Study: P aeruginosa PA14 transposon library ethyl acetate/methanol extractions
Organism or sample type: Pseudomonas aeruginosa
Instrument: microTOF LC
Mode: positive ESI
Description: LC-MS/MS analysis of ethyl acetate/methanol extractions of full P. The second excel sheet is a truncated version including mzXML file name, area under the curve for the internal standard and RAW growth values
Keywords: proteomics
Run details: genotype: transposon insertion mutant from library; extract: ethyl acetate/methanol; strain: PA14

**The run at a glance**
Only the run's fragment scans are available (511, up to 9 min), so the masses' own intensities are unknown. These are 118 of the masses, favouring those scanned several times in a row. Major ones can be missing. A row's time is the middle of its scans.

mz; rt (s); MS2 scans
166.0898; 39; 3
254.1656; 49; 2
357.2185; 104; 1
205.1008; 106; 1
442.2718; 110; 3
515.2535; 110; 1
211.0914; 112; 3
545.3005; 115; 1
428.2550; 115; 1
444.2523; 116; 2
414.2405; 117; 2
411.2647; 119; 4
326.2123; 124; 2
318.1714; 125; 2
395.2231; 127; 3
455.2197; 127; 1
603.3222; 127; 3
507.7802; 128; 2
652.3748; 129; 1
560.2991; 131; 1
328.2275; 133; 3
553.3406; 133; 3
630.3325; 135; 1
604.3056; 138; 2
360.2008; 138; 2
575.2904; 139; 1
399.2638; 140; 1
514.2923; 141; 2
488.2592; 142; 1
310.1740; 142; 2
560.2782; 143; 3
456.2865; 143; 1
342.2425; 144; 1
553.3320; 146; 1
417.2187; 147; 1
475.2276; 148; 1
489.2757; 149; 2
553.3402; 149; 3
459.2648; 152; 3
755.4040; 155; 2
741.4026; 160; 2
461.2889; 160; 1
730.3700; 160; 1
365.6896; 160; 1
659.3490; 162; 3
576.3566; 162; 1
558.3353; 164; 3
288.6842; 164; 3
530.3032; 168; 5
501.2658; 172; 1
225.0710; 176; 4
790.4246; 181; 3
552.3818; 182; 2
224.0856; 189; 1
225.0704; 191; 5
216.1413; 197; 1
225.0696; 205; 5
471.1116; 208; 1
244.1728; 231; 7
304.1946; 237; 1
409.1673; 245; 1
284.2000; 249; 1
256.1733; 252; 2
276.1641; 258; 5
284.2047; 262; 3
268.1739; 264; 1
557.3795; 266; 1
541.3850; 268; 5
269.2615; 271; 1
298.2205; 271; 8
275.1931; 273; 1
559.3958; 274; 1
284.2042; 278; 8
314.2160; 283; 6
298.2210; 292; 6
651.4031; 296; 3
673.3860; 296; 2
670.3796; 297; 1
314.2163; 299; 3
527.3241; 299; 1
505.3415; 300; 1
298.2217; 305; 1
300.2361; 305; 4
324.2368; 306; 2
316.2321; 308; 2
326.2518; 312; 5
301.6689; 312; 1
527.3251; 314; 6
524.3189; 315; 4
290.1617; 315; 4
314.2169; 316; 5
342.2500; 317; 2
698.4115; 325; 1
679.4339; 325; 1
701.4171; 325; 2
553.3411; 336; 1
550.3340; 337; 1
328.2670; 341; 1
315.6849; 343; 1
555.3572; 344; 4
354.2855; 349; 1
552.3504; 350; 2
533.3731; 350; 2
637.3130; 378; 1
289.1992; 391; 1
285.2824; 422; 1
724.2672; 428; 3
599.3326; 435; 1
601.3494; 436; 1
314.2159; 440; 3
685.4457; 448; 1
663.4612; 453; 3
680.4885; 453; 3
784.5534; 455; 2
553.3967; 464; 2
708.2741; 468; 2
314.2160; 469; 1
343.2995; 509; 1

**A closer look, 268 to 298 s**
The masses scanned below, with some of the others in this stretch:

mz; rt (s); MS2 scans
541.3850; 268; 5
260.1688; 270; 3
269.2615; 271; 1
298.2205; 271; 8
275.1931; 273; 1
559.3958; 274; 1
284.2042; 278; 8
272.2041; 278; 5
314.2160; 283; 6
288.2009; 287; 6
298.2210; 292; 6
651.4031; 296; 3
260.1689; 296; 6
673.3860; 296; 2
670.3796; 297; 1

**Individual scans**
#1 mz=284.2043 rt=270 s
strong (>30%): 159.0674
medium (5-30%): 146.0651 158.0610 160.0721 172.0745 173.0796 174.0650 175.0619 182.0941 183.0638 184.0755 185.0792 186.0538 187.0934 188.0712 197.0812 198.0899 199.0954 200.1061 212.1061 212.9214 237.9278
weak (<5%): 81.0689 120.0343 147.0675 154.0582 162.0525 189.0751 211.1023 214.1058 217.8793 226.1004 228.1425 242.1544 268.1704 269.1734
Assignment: Likely formula C19H25NO ([M+H]+, ion C19H26NO+). Confidence 0.84. Likely class: Quinolines and derivatives.
Peak formulas, by exact mass: 81.0689 C6H9+ | 158.0610 C10H8NO+ | 172.0745 C11H10NO+ | 184.0755 C12H10NO+ | 198.0899 C13H12NO+ | 200.1061 C13H14NO+ | 212.1061 C14H14NO+
Ranked candidates for C19H25NO [M+H]+: CCCCCCCCC=Cc1cc(=O)c2ccccc2[nH]1 (in silico): 0.13 | 3-methyl-2-[(E)-non-1-enyl]-1H-quinolin-4-one, CCCCCCCC=Cc1[nH]c2ccccc2c(=O)c1C: 0.03 | other: 0.84

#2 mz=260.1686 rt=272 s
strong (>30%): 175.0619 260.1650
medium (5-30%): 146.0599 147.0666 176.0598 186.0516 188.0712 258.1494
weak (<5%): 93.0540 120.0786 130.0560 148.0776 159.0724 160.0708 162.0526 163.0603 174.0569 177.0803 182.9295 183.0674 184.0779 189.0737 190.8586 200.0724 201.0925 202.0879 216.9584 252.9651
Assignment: Reads as calcium adduct ion (CaC15H26N+). A better scan would help confirm this. Confidence 0.60.

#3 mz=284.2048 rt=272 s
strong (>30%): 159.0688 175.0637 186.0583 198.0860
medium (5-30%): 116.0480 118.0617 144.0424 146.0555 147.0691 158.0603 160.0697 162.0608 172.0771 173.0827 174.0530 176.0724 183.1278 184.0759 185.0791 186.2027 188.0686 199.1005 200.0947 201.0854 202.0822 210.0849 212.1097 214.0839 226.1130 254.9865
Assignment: Ion formula probably C19H26NO+. Some main peaks are unassigned, so the spectrum may be mixed.

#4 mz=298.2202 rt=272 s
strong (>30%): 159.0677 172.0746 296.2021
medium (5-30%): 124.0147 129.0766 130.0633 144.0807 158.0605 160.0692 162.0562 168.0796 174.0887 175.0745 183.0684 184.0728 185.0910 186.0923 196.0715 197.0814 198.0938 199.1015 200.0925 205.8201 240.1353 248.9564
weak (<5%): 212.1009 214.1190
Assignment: Likely formula C20H27NO ([M+H]+, ion C20H28NO+). Confidence 0.73.
Peak formulas, by exact mass: 130.0633 C9H8N+ | 144.0807 C10H10N+ | 158.0605 C10H8NO+ | 168.0796 C12H10N+ | 172.0746 C11H10NO+ | 186.0923 C12H12NO+

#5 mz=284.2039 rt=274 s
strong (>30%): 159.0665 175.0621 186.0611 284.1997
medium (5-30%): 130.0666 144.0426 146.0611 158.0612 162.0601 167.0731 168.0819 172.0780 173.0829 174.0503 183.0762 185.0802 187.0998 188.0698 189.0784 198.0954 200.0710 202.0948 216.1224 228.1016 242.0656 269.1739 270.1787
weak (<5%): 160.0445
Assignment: Ion formula probably C19H26NO+. Some main peaks are unassigned, so the spectrum may be mixed.

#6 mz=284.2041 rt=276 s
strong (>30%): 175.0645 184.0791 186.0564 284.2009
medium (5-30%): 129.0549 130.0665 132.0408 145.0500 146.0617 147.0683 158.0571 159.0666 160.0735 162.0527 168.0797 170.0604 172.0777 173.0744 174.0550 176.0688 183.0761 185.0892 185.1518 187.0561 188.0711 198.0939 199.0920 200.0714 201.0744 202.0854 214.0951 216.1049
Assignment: Reads as calcium adduct ion (CaC13H30N3O+). Confidence 0.91.

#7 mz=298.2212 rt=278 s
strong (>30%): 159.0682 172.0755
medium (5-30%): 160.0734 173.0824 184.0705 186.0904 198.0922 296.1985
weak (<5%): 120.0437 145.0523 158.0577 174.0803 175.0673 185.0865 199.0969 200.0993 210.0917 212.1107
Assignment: [M+H]+ of C20H27NO; a weak lead is CCCCCCCCC=CCc1cc(=O)c2ccccc2[nH]1 or something close to it. Confidence 0.52. Likely class: Quinolines and derivatives.
Peak formulas, by exact mass: 172.0755 C11H10NO+ | 186.0904 C12H12NO+ | 198.0922 C13H12NO+

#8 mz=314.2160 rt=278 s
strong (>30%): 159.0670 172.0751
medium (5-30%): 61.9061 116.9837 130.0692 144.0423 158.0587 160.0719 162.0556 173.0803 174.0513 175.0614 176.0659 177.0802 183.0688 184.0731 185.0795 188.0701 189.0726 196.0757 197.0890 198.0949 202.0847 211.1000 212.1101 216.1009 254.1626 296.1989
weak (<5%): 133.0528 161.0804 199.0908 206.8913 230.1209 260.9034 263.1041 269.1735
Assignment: Likely formula C20H27NO2 ([M+H]+, ion C20H28NO2+). Confidence 0.73.
Peak formulas, by exact mass: 158.0587 C10H8NO+ | 162.0556 C9H8NO2+ | 172.0751 C11H10NO+ | 188.0701 C11H10NO2+ | 202.0847 C12H12NO2+ | 216.1009 C13H14NO2+ | 296.1989 C20H26NO+

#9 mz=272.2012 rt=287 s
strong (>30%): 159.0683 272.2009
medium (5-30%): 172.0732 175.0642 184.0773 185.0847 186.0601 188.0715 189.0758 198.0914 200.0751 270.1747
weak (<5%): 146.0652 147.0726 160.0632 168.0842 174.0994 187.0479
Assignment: Ion formula probably C18H26NO+. A better scan would help confirm this.

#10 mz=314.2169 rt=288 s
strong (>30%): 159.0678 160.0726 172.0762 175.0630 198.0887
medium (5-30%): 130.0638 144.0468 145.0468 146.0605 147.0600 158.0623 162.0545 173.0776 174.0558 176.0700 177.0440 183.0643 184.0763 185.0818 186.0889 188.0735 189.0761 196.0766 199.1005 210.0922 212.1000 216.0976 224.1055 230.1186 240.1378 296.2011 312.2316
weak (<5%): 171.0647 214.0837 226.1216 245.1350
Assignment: Likely formula C20H27NO2 ([M+H]+, ion C20H28NO2+). Confidence 0.74.
Peak formulas, by exact mass: 130.0638 C9H8N+ | 146.0605 C9H8NO+ | 162.0545 C9H8NO2+ | 172.0762 C11H10NO+ | 174.0558 C10H8NO2+ | 176.0700 C10H10NO2+ | 184.0763 C12H10NO+ | 214.0837 C13H12NO2+ | 226.1216 C15H16NO+ | 230.1186 C14H16NO2+ | 240.1378 C16H18NO+ | 296.2011 C20H26NO+

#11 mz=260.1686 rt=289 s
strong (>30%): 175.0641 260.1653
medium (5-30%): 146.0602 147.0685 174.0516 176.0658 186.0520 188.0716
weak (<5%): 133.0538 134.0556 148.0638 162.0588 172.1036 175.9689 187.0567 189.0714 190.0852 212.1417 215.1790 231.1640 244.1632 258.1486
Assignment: Reads as calcium adduct ion (CaC15H26N+). A better scan would help confirm this. Confidence 0.61.

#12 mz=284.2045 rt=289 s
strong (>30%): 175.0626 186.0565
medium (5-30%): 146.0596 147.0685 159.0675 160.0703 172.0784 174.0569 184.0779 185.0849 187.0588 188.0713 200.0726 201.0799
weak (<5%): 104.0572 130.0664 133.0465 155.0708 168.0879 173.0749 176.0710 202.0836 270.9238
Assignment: Ion formula probably C19H26NO+. A better scan would help confirm this. Some main peaks are unassigned, so the spectrum may be mixed.

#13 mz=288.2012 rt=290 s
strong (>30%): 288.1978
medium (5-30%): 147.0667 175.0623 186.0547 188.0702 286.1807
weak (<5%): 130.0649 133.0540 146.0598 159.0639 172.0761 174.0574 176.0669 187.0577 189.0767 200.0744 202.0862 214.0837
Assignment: Reads as calcium adduct ion (CaC17H30N+). Confidence 0.56.

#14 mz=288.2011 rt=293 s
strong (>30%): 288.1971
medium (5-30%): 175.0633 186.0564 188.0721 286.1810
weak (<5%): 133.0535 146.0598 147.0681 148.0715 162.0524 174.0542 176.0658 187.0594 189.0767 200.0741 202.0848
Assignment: Reads as calcium adduct ion (CaC17H30N+). Confidence 0.56.

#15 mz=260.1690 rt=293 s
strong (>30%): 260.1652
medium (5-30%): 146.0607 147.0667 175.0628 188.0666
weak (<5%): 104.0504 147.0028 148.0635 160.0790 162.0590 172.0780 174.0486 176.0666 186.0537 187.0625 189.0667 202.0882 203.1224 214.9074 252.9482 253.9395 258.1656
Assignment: Reads as calcium adduct ion (CaC15H26N+). A better scan would help confirm this. Confidence 0.76.

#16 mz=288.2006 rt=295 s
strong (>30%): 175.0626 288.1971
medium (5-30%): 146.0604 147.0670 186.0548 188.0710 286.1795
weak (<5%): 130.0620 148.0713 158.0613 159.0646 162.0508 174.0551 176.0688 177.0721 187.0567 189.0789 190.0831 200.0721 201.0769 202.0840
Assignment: Reads as calcium adduct ion (CaC17H30N+). Confidence 0.56.

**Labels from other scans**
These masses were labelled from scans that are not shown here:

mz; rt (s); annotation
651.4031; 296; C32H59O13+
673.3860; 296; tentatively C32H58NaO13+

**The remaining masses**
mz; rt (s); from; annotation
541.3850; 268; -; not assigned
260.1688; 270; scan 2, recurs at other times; probably a calcium adduct ion (perhaps background, or a peak's tail)
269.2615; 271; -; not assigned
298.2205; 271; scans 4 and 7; tentatively CCCCCCCCC=CCc1cc(=O)c2ccccc2[nH]1 or an isomer, C20H27NO [M+H]+
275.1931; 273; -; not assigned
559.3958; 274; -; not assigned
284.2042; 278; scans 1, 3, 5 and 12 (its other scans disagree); probably C19H25NO [M+H]+
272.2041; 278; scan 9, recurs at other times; tentatively C18H26NO+ (perhaps background, or a peak's tail)
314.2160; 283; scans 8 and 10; probably C20H27NO2 [M+H]+
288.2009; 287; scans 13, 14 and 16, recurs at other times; probably a calcium adduct ion (perhaps background, or a peak's tail)
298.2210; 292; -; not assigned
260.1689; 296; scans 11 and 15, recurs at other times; probably a calcium adduct ion (perhaps background, or a peak's tail)
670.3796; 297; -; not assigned